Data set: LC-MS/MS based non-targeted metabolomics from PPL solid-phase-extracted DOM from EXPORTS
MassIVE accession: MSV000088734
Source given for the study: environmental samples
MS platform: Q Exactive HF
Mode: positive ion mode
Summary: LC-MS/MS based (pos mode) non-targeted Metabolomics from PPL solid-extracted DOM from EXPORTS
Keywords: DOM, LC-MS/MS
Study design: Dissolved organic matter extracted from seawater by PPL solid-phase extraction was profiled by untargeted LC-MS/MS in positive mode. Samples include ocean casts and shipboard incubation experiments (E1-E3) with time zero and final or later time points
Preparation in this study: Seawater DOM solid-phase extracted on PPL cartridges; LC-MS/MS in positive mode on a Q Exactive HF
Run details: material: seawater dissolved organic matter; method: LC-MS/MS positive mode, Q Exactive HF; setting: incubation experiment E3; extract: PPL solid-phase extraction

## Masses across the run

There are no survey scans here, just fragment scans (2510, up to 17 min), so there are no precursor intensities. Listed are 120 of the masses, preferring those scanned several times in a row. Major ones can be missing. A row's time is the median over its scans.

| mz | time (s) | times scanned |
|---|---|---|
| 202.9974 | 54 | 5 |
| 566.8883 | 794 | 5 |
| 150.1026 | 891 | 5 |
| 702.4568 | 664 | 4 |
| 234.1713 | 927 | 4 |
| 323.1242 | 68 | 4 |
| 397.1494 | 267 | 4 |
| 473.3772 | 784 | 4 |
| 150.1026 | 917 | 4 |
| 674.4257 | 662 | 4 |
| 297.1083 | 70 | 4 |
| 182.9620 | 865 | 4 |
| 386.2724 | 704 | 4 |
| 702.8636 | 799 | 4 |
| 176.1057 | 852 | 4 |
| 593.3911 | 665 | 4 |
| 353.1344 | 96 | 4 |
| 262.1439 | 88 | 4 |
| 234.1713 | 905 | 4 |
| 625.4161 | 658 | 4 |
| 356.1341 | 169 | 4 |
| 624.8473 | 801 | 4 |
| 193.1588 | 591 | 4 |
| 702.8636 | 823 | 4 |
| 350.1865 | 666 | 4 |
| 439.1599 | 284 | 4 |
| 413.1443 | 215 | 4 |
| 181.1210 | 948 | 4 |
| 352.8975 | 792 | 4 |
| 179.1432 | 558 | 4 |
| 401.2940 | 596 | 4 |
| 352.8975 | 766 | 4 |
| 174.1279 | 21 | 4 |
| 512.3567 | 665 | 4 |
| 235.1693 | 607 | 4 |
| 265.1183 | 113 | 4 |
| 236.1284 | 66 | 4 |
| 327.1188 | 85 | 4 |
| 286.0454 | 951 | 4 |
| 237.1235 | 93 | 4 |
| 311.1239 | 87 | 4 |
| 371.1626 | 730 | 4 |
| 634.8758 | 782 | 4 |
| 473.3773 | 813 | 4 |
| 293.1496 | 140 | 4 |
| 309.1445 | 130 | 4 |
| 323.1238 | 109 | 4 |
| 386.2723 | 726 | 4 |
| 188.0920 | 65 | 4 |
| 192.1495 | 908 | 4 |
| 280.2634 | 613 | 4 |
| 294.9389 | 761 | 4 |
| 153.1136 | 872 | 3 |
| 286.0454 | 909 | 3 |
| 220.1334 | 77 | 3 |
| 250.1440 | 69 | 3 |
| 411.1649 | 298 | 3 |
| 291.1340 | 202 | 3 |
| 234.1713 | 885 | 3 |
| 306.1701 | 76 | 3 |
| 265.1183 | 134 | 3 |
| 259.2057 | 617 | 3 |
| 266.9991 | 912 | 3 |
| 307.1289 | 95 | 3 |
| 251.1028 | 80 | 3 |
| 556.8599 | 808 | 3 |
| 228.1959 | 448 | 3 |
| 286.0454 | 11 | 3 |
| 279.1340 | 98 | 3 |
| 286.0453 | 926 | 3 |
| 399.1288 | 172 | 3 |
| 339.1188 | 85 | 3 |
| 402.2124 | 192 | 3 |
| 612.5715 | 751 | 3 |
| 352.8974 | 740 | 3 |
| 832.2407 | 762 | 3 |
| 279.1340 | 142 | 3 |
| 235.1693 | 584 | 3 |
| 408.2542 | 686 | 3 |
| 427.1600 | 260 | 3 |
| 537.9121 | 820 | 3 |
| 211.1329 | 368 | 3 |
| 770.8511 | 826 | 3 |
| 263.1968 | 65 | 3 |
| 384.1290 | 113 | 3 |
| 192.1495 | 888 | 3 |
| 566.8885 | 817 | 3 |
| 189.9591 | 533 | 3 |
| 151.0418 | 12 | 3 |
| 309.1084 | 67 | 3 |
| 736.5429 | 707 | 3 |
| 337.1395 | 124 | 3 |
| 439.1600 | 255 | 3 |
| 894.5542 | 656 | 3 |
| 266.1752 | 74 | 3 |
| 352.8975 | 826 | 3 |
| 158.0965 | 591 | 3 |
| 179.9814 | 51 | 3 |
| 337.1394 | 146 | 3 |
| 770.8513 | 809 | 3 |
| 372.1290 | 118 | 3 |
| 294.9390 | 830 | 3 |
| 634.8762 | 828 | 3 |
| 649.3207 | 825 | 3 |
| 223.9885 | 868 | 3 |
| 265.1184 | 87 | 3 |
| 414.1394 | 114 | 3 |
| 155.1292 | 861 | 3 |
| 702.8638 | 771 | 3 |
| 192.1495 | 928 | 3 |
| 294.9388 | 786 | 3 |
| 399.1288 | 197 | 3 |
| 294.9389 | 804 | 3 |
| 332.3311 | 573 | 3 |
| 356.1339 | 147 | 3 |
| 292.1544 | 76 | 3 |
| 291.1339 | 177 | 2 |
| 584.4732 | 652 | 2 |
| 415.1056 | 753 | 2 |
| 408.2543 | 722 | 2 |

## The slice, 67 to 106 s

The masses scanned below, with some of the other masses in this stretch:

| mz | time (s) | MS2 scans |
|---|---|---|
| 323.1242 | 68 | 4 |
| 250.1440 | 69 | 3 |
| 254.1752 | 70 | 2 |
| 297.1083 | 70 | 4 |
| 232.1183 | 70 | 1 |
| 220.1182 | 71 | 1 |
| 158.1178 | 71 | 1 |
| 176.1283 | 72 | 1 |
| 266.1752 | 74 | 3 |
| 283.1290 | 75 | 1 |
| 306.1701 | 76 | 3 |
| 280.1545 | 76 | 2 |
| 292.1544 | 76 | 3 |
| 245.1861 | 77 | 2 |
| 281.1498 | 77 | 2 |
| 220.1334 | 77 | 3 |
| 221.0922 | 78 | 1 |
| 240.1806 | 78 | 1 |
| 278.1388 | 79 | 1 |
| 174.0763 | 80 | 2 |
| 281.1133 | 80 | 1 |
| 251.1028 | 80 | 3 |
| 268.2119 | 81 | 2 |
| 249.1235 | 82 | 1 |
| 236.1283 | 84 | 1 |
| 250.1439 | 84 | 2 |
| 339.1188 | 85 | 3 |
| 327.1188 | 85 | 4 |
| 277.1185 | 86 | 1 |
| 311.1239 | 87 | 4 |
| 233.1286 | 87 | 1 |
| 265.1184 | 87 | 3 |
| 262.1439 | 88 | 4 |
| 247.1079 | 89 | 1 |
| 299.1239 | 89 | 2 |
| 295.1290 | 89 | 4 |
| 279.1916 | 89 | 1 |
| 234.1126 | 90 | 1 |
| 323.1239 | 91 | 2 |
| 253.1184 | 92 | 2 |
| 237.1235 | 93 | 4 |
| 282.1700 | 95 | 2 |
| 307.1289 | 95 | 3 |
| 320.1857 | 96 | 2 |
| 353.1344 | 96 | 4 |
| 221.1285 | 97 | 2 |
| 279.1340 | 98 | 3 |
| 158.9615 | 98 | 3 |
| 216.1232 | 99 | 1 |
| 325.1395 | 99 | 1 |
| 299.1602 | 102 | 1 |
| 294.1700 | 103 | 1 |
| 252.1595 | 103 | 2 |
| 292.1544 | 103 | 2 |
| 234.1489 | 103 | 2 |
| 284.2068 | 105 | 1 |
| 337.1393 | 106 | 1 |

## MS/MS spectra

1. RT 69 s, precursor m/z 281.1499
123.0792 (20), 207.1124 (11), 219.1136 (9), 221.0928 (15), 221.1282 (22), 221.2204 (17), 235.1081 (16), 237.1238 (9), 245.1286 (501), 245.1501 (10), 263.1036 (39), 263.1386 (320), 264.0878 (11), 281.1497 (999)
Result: Composition C14H21N2O4+; not identified further. Estimated probability 0.99.
Possible structures for C14H20N2O4 [M+H]+ (probability): NCCCC(NC(Cc1ccccc1)C(=O)O)C(=O)O 0.16; 2,5-bis(propylamino)terephthalic acid, CCCNc1cc(C(=O)O)c(NCCC)cc1C(=O)O 0.09; other 0.75
Fragment ions: 221.1282 = C12H17N2O2+ (loss of C2H4O2); 245.1286 = C14H17N2O2+ (loss of 2 H2O); 281.1497 = C14H21N2O4+ (precursor)

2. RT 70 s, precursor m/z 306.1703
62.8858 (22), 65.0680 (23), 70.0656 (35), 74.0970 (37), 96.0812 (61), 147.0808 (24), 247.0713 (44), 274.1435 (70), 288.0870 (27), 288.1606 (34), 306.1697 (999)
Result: Tentative composition C17H24NO4+. Estimated probability 0.73.
Possible structures for C17H23NO4 [M+H]+ (probability): CCC(=O)C1(c2cccc(OC(=O)OC)c2)CCN(C)CC1 0.20; other 0.80
Fragment ions: 70.0656 = C4H8N+; 74.0970 = C4H12N+; 96.0812 = C6H10N+; 147.0808 = C10H11O+; 288.1606 = C17H22NO3+ (loss of H2O); 306.1697 = C17H24NO4+ (precursor)

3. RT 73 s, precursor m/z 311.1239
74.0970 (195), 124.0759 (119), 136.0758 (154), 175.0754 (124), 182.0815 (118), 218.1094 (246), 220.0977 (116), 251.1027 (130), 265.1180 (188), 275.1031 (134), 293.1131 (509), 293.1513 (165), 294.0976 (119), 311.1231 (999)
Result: Tentatively NC(=O)CCC(NC(Cc1ccc(O)cc1)C(=O)O)C(=O)O (C14H18N2O6, [M+H]+). Estimated probability 0.50.
Possible structures for C14H18N2O6 [M+H]+ (probability): NC(=O)CCC(NC(Cc1ccc(O)cc1)C(=O)O)C(=O)O 0.50; Glutamyltyrosine, NC(CCC(=O)NC(Cc1ccc(O)cc1)C(=O)O)C(=O)O 0.10; NC(CCC(=O)OC(=O)C(N)Cc1ccc(O)cc1)C(=O)O 0.04; NC(Cc1ccc(O)cc1C(=O)C(N)CCC(=O)O)C(=O)O 0.04; NC(Cc1ccc(O)c(C(=O)C(N)CCC(=O)O)c1)C(=O)O 0.03; other 0.29
Fragment ions: 74.0970 = C4H12N+; 124.0759 = C7H10NO+; 136.0758 = C8H10NO+; 175.0754 = C11H11O2+; 182.0815 = C9H12NO3+; 220.0977 = C12H14NO3+ (loss of C2H5NO3); 251.1027 = C12H15N2O4+ (loss of C2H4O2); 275.1031 = C14H15N2O4+ (loss of 2 H2O); 293.1131 = C14H17N2O5+ (loss of H2O); 294.0976 = C14H16NO6+ (loss of NH3); 311.1231 = C14H19N2O6+ (precursor)

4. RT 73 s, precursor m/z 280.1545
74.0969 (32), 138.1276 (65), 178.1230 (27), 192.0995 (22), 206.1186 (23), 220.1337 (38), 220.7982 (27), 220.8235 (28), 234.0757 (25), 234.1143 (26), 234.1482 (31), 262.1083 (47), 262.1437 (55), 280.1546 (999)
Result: Composition C15H22NO4+; not identified further.

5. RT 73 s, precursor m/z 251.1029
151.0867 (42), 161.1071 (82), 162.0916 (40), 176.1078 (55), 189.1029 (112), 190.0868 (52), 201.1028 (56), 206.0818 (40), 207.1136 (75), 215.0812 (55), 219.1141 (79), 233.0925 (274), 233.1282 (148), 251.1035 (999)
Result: Composition C12H15N2O4+; not identified further. Possibly formed in the source. Estimated probability 1.00.
Fragment ions: 151.0867 = C8H11N2O+; 161.1071 = C10H13N2+ (loss of C2H2O4); 162.0916 = C10H12NO+ (loss of C2H3NO3); 176.1078 = C11H14NO+ (loss of CHNO3); 189.1029 = C11H13N2O+ (loss of CH2O3); 190.0868 = C11H12NO2+ (loss of CH3NO2); 206.0818 = C11H12NO3+ (loss of CH3NO); 207.1136 = C11H15N2O2+ (loss of CO2); 215.0812 = C12H11N2O2+ (loss of 2 H2O); 233.0925 = C12H13N2O3+ (loss of H2O); 251.1035 = C12H15N2O4+ (precursor)

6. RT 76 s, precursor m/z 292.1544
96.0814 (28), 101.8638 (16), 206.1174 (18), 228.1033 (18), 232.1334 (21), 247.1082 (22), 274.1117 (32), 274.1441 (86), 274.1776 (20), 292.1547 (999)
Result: Composition C16H22NO4+; not identified further. Estimated probability 0.97.
Fragment ions: 96.0814 = C6H10N+; 206.1174 = C12H16NO2+ (loss of C4H6O2); 228.1033 = C14H14NO2+; 232.1334 = C14H18NO2+ (loss of C2H4O2); 274.1441 = C16H20NO3+ (loss of H2O); 292.1547 = C16H22NO4+ (precursor)

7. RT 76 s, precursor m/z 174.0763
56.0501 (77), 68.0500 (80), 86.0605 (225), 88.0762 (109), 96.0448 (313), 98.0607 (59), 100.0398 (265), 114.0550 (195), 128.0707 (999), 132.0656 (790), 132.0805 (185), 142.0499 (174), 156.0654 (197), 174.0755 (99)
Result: C7H12NO4+; most likely C7H11NO4 as [M+H]+. No structure assigned. Estimated probability 0.98.
Fragment ions: 56.0501 = C3H6N+; 68.0500 = C4H6N+; 86.0605 = C4H8NO+ (loss of C3H4O3); 88.0762 = C4H10NO+ (loss of C3H2O3); 96.0448 = C5H6NO+ (loss of C2H6O3); 98.0607 = C5H8NO+ (loss of C2H4O3); 100.0398 = C4H6NO2+ (loss of C3H6O2); 114.0550 = C5H8NO2+ (loss of C2H4O2); 128.0707 = C6H10NO2+ (loss of CH2O2); 132.0656 = C5H10NO3+ (loss of C2H2O); 142.0499 = C6H8NO3+ (loss of CH4O); 156.0654 = C7H10NO3+ (loss of H2O); 174.0755 = C7H12NO4+ (precursor)

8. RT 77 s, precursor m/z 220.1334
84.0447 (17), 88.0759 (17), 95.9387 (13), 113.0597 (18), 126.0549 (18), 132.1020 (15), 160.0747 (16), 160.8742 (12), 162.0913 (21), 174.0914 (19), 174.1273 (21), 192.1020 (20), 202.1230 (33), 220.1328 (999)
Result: Composition C13H18NO2+; not identified further. Estimated probability 0.99.
Possible structures for C13H17NO2 [M+H]+ (probability): N-benzyl-5-oxohexanamide, CC(=O)CCCC(=O)NCc1ccccc1 0.09; N-(4-methylphenyl)-5-oxohexanamide, CC(=O)CCCC(=O)Nc1ccc(C)cc1 0.03; other 0.88
Fragment ions: 84.0447 = C4H6NO+; 88.0759 = C4H10NO+; 113.0597 = C6H9O2+; 126.0549 = C6H8NO2+ (loss of C7H10); 132.1020 = C6H14NO2+ (loss of C7H4); 162.0913 = C10H12NO+ (loss of C3H6O); 174.0914 = C11H12NO+ (loss of C2H6O); 174.1273 = C12H16N+ (loss of CH2O2); 192.1020 = C11H14NO2+ (loss of C2H4); 202.1230 = C13H16NO+ (loss of H2O); 220.1328 = C13H18NO2+ (precursor)

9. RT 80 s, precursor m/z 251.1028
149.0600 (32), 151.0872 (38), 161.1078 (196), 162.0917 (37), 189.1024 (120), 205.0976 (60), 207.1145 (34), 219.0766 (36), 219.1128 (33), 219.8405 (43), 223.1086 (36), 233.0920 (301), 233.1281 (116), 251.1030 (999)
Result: Composition C12H15N2O4+; not identified further. Estimated probability 1.00.
Fragment ions: 149.0600 = C9H9O2+; 151.0872 = C8H11N2O+; 161.1078 = C10H13N2+ (loss of C2H2O4); 162.0917 = C10H12NO+ (loss of C2H3NO3); 189.1024 = C11H13N2O+ (loss of CH2O3); 205.0976 = C11H13N2O2+ (loss of CH2O2); 219.0766 = C11H11N2O3+ (loss of CH4O); 223.1086 = C11H15N2O3+ (loss of CO); 233.0920 = C12H13N2O3+ (loss of H2O); 251.1030 = C12H15N2O4+ (precursor)

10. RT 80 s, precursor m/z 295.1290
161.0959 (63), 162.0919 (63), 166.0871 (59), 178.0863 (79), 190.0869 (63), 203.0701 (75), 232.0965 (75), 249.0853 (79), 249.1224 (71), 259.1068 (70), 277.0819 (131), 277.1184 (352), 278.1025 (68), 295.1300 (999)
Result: Composition C14H19N2O5+; not identified further. Estimated probability 0.98.
Fragment ions: 161.0959 = C11H13O+; 162.0919 = C10H12NO+; 166.0871 = C9H12NO2+; 178.0863 = C10H12NO2+; 190.0869 = C11H12NO2+; 203.0701 = C12H11O3+ (loss of C2H8N2O2); 277.1184 = C14H17N2O4+ (loss of H2O); 278.1025 = C14H16NO5+ (loss of NH3); 295.1300 = C14H19N2O5+ (precursor)

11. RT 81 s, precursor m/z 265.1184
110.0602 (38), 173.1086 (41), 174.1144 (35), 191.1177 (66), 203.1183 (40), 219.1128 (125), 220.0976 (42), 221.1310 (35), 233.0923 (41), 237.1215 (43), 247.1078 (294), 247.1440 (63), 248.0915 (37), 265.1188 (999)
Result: Composition C13H17N2O4+; not identified further. Estimated probability 1.00.
Fragment ions: 110.0602 = C6H8NO+; 173.1086 = C11H13N2+ (loss of C2H4O4); 191.1177 = C11H15N2O+ (loss of C2H2O3); 203.1183 = C12H15N2O+ (loss of CH2O3); 219.1128 = C12H15N2O2+ (loss of CH2O2); 220.0976 = C12H14NO3+ (loss of CH3NO); 233.0923 = C12H13N2O3+ (loss of CH4O); 247.1078 = C13H15N2O3+ (loss of H2O); 248.0915 = C13H14NO4+ (loss of NH3); 265.1188 = C13H17N2O4+ (precursor)

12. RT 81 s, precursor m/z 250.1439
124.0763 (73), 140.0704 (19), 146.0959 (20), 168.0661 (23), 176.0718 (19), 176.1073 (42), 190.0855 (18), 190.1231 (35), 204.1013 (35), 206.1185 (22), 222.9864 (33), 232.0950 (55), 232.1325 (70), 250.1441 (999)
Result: Composition C14H20NO3+; not identified further. Estimated probability 0.98.
Fragment ions: 124.0763 = C7H10NO+; 140.0704 = C7H10NO2+; 146.0959 = C10H12N+; 168.0661 = C8H10NO3+ (loss of C6H10); 176.0718 = C10H10NO2+ (loss of C4H10O); 176.1073 = C11H14NO+ (loss of C3H6O2); 190.1231 = C12H16NO+ (loss of C2H4O2); 206.1185 = C12H16NO2+ (loss of C2H4O); 250.1441 = C14H20NO3+ (precursor)

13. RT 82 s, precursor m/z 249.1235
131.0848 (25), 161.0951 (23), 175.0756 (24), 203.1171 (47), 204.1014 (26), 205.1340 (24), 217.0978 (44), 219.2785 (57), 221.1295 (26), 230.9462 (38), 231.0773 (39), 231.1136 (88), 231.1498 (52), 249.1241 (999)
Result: Composition C13H17N2O3+; not identified further. Estimated probability 1.00.
Fragment ions: 175.0756 = C11H11O2+ (loss of C2H6N2O); 205.1340 = C12H17N2O+ (loss of CO2); 217.0978 = C12H13N2O2+ (loss of CH4O); 221.1295 = C12H17N2O2+ (loss of CO); 231.1136 = C13H15N2O2+ (loss of H2O); 249.1241 = C13H17N2O3+ (precursor)

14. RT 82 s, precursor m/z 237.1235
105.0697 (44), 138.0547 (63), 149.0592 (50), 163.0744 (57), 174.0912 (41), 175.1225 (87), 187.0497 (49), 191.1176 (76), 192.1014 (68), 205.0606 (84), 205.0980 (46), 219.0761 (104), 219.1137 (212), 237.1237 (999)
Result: Composition C12H17N2O3+; not identified further. Estimated probability 0.97.
Fragment ions: 105.0697 = C8H9+; 138.0547 = C7H8NO2+ (loss of C5H9NO); 149.0592 = C9H9O2+ (loss of C3H8N2O); 174.0912 = C11H12NO+ (loss of CH5NO2); 175.1225 = C11H15N2+ (loss of CH2O3); 191.1176 = C11H15N2O+ (loss of CH2O2); 205.0980 = C11H13N2O2+ (loss of CH4O); 219.1137 = C12H15N2O2+ (loss of H2O); 237.1237 = C12H17N2O3+ (precursor)

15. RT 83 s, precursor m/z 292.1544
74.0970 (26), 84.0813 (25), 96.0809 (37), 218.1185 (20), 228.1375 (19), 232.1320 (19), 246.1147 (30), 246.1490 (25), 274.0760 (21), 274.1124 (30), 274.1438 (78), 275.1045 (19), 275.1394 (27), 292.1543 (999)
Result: Composition C16H22NO4+; not identified further. Estimated probability 0.98.
Fragment ions: 74.0970 = C4H12N+; 84.0813 = C5H10N+; 96.0809 = C6H10N+; 218.1185 = C13H16NO2+ (loss of C3H6O2); 246.1490 = C15H20NO2+ (loss of CH2O2); 274.1438 = C16H20NO3+ (loss of H2O); 292.1543 = C16H22NO4+ (precursor)

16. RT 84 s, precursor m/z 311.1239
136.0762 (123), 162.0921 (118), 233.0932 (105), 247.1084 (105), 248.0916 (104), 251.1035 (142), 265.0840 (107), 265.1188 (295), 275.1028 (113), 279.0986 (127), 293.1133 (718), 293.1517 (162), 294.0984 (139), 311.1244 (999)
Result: C14H19N2O6+; most likely C14H18N2O6 as [M+H]+. No structure assigned. Estimated probability 0.84.
Possible structures for C14H18N2O6 [M+H]+ (probability): O=C(O)CCCCN=CC=C1C=C(C(=O)O)NC(C(=O)O)C1 0.07; Valine-betaxanthin, CC(C)C(N=CC=C1C=C(C(=O)O)NC(C(=O)O)C1)C(=O)O 0.05; other 0.88
Fragment ions: 136.0762 = C8H10NO+; 162.0921 = C10H12NO+; 233.0932 = C12H13N2O3+ (loss of C2H6O3); 247.1084 = C13H15N2O3+ (loss of CH2O2 + H2O); 248.0916 = C13H14NO4+ (loss of CH5NO2); 251.1035 = C12H15N2O4+ (loss of C2H4O2); 265.1188 = C13H17N2O4+ (loss of CH2O2); 275.1028 = C14H15N2O4+ (loss of 2 H2O); 279.0986 = C13H15N2O5+ (loss of CH4O); 293.1133 = C14H17N2O5+ (loss of H2O); 294.0984 = C14H16NO6+ (loss of NH3); 311.1244 = C14H19N2O6+ (precursor)

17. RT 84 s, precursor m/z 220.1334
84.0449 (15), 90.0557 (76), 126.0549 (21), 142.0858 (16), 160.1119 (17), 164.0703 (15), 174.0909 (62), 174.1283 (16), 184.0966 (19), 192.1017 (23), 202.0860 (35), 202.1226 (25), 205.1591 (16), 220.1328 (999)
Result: Composition C13H18NO2+; not identified further. Estimated probability 0.97.
Possible structures for C13H17NO2 [M+H]+ (probability): 2-(1,2,3,4-tetrahydronaphthalen-1-ylamino)propanoic acid, CC(NC1CCCc2ccccc21)C(=O)O 0.16; other 0.84
Fragment ions: 84.0449 = C4H6NO+; 90.0557 = C3H8NO2+; 126.0549 = C6H8NO2+ (loss of C7H10); 142.0858 = C7H12NO2+ (loss of C6H6); 160.1119 = C11H14N+ (loss of C2H4O2); 164.0703 = C9H10NO2+ (loss of C4H8); 174.0909 = C11H12NO+ (loss of C2H6O); 174.1283 = C12H16N+ (loss of CH2O2); 192.1017 = C11H14NO2+ (loss of C2H4); 202.1226 = C13H16NO+ (loss of H2O); 220.1328 = C13H18NO2+ (precursor)

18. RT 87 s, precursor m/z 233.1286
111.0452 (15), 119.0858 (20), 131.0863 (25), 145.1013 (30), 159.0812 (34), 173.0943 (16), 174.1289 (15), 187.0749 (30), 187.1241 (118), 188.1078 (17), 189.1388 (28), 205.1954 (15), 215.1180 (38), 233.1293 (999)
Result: Composition C13H17N2O2+; not identified further. Estimated probability 1.00.
Fragment ions: 111.0452 = C6H7O2+; 119.0858 = C9H11+; 131.0863 = C10H11+; 145.1013 = C11H13+ (loss of C2H4N2O2); 159.0812 = C11H11O+ (loss of C2H6N2O); 174.1289 = C12H16N+ (loss of CHNO2); 187.1241 = C12H15N2+ (loss of CH2O2); 188.1078 = C12H14NO+ (loss of CH3NO); 189.1388 = C12H17N2+ (loss of CO2); 215.1180 = C13H15N2O+ (loss of H2O); 233.1293 = C13H17N2O2+ (precursor)

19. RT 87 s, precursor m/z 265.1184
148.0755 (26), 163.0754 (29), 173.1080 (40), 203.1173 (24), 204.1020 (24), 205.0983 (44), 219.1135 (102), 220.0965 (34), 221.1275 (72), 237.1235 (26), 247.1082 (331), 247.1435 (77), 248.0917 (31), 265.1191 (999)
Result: Composition C13H17N2O4+; not identified further. Estimated probability 0.99.
Fragment ions: 148.0755 = C9H10NO+; 163.0754 = C10H11O2+; 173.1080 = C11H13N2+ (loss of C2H4O4); 204.1020 = C12H14NO2+ (loss of CH3NO2); 205.0983 = C11H13N2O2+ (loss of C2H4O2); 219.1135 = C12H15N2O2+ (loss of CH2O2); 237.1235 = C12H17N2O3+ (loss of CO); 247.1082 = C13H15N2O3+ (loss of H2O); 248.0917 = C13H14NO4+ (loss of NH3); 265.1191 = C13H17N2O4+ (precursor)

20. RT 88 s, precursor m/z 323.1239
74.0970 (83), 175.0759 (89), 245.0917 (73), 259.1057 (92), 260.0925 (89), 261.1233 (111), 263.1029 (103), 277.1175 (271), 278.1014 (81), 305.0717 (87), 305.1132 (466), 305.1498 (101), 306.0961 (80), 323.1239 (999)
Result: Composition C15H19N2O6+; not identified further. Estimated probability 0.99.
Fragment ions: 74.0970 = C4H12N+; 175.0759 = C11H11O2+; 259.1057 = C11H17NO6+•; 260.0925 = C14H14NO4+ (loss of CH5NO2); 261.1233 = C14H17N2O3+ (loss of CH2O3); 263.1029 = C13H15N2O4+ (loss of C2H4O2); 305.1132 = C15H17N2O5+ (loss of H2O); 323.1239 = C15H19N2O6+ (precursor)

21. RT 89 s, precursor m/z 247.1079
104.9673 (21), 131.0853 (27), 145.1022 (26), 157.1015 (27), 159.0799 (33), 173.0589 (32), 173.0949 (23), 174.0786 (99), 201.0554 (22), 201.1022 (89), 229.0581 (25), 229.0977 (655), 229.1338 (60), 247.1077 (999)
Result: C13H15N2O3+; most likely C13H14N2O3 as [M+H]+. No structure assigned. Estimated probability 0.90.
Fragment ions: 131.0853 = C10H11+; 157.1015 = C12H13+ (loss of CH2N2O3); 174.0786 = C10H10N2O+•; 201.1022 = C12H13N2O+ (loss of CH2O2); 229.0977 = C13H13N2O2+ (loss of H2O); 247.1077 = C13H15N2O3+ (precursor)

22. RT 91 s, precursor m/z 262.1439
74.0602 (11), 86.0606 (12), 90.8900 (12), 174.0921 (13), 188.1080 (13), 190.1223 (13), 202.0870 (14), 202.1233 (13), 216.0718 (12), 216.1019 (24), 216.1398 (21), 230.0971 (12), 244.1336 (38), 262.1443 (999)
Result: Composition C15H20NO3+; not identified further. Estimated probability 0.99.
Possible structures for C15H19NO3 [M+H]+ (probability): CC1=C2C3OC(=O)C(C)C3CCC2(C)C=CC1=NO 0.17; other 0.83
Fragment ions: 74.0602 = C3H8NO+; 86.0606 = C4H8NO+; 174.0921 = C11H12NO+ (loss of C4H8O2); 188.1080 = C12H14NO+ (loss of C3H6O2); 190.1223 = C12H16NO+ (loss of C3H4O2); 202.0870 = C12H12NO2+ (loss of C3H8O); 202.1233 = C13H16NO+ (loss of C2H4O2); 216.1019 = C13H14NO2+ (loss of C2H6O); 216.1398 = C14H18NO+ (loss of CH2O2); 244.1336 = C15H18NO2+ (loss of H2O); 262.1443 = C15H20NO3+ (precursor)

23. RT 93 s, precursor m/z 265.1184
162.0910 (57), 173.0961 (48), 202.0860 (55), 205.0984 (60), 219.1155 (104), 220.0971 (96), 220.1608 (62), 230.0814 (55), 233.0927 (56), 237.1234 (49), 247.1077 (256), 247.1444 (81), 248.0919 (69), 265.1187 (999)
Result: Composition C13H17N2O4+; not identified further. Estimated probability 0.99.
Fragment ions: 162.0910 = C10H12NO+; 173.0961 = C12H13O+ (loss of CH4N2O3); 202.0860 = C12H12NO2+ (loss of CH5NO2); 205.0984 = C11H13N2O2+ (loss of C2H4O2); 220.0971 = C12H14NO3+ (loss of CH3NO); 230.0814 = C13H12NO3+ (loss of H2O + NH3); 233.0927 = C12H13N2O3+ (loss of CH4O); 237.1234 = C12H17N2O3+ (loss of CO); 247.1077 = C13H15N2O3+ (loss of H2O); 248.0919 = C13H14NO4+ (loss of NH3); 265.1187 = C13H17N2O4+ (precursor)

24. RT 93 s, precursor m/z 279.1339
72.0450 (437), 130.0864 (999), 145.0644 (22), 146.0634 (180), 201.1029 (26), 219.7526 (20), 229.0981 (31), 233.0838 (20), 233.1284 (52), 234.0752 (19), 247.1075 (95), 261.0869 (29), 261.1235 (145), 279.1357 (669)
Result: Composition C14H19N2O4+; not identified further. Estimated probability 0.93.
Fragment ions: 72.0450 = C3H6NO+; 130.0864 = C6H12NO2+; 233.1284 = C13H17N2O2+ (loss of CH2O2); 247.1075 = C13H15N2O3+ (loss of CH4O); 261.1235 = C14H17N2O3+ (loss of H2O); 279.1357 = C14H19N2O4+ (precursor)

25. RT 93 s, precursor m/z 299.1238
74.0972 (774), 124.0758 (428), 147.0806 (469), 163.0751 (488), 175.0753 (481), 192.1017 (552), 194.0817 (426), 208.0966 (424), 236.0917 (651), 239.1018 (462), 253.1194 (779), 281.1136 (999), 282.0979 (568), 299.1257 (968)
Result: Composition C13H19N2O6+; not identified further. Estimated probability 0.99.
Fragment ions: 74.0972 = C4H12N+; 124.0758 = C7H10NO+; 147.0806 = C10H11O+; 163.0751 = C10H11O2+; 175.0753 = C11H11O2+; 192.1017 = C11H14NO2+; 194.0817 = C10H12NO3+; 208.0966 = C11H14NO3+ (loss of C2H5NO3); 236.0917 = C12H14NO4+ (loss of CH5NO2); 253.1194 = C12H17N2O4+ (loss of CH2O2); 281.1136 = C13H17N2O5+ (loss of H2O); 282.0979 = C13H16NO6+ (loss of NH3); 299.1257 = C13H19N2O6+ (precursor)

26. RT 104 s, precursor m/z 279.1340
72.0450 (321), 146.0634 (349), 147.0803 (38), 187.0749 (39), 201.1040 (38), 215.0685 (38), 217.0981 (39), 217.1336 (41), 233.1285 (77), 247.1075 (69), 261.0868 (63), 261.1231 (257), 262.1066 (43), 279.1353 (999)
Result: Tentative composition C14H19N2O4+.

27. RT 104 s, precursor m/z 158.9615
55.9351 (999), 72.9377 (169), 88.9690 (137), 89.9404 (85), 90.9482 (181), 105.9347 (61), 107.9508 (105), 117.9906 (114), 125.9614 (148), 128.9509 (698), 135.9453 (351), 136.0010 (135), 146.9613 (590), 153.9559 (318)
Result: Reads as salt cluster ion. Estimated probability 0.80.

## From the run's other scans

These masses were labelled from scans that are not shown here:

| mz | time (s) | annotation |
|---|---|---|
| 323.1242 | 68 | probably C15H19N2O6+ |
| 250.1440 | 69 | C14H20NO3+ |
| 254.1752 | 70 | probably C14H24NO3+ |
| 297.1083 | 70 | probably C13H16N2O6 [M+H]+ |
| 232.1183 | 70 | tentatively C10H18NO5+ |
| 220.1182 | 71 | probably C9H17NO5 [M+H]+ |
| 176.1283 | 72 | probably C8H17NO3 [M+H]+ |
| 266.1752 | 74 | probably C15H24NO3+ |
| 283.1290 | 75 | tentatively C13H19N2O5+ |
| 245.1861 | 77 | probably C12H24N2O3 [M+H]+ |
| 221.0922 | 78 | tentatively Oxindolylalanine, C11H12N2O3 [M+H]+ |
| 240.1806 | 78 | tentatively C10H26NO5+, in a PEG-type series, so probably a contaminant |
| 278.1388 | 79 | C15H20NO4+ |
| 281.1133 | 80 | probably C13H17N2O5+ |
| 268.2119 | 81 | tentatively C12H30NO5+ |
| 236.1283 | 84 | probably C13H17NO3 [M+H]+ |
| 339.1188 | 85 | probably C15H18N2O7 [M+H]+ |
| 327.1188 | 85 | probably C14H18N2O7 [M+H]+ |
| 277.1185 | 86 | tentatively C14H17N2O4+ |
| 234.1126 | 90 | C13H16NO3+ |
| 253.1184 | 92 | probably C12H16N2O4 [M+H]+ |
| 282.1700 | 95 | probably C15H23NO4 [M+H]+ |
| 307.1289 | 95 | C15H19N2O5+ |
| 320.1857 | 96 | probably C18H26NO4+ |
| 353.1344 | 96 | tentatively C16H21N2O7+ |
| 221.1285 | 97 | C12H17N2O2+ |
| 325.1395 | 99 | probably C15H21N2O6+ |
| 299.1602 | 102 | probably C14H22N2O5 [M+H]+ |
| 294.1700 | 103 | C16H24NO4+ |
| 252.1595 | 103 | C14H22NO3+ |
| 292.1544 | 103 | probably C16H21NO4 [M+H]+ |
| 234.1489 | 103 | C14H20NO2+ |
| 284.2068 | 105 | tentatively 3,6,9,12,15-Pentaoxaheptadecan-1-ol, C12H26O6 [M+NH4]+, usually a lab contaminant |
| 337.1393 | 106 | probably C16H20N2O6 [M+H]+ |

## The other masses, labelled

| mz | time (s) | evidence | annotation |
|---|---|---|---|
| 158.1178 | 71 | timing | probably [M+H-H2O]+ of the molecule that gives 176.1283 (C8H17NO3) |
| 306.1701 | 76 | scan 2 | tentatively C17H24NO4+ |
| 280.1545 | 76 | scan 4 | probably C15H22NO4+ |
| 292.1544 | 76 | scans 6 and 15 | C16H22NO4+ |
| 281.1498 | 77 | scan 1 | C14H21N2O4+ |
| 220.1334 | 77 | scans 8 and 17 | C13H18NO2+ |
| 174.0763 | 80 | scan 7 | probably C7H11NO4 [M+H]+ |
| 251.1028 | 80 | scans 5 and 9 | C12H15N2O4+ |
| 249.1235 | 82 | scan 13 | C13H17N2O3+ |
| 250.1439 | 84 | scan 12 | C14H20NO3+ |
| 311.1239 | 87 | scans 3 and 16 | tentatively NC(=O)CCC(NC(Cc1ccc(O)cc1)C(=O)O)C(=O)O, C14H18N2O6 [M+H]+ |
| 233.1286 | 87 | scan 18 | C13H17N2O2+ |
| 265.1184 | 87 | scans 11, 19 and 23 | C13H17N2O4+ |
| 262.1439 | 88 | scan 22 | C15H20NO3+ |
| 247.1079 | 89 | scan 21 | probably C13H14N2O3 [M+H]+ |
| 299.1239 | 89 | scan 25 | C13H19N2O6+ |
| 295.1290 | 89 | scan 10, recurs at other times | C14H19N2O5+ (perhaps background, or a peak's tail) |
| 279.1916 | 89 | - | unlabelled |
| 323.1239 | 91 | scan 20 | C15H19N2O6+ |
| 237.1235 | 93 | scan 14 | C12H17N2O3+ |
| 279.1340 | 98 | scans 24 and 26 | C14H19N2O4+ |
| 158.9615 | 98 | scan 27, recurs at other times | probably a salt cluster ion (perhaps background, or a peak's tail) |
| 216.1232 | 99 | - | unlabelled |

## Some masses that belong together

- At 72 s, 2 masses probably come from one molecule, C8H17NO3: 176.1283 [M+H]+ and 158.1178 [M+H-H2O]+.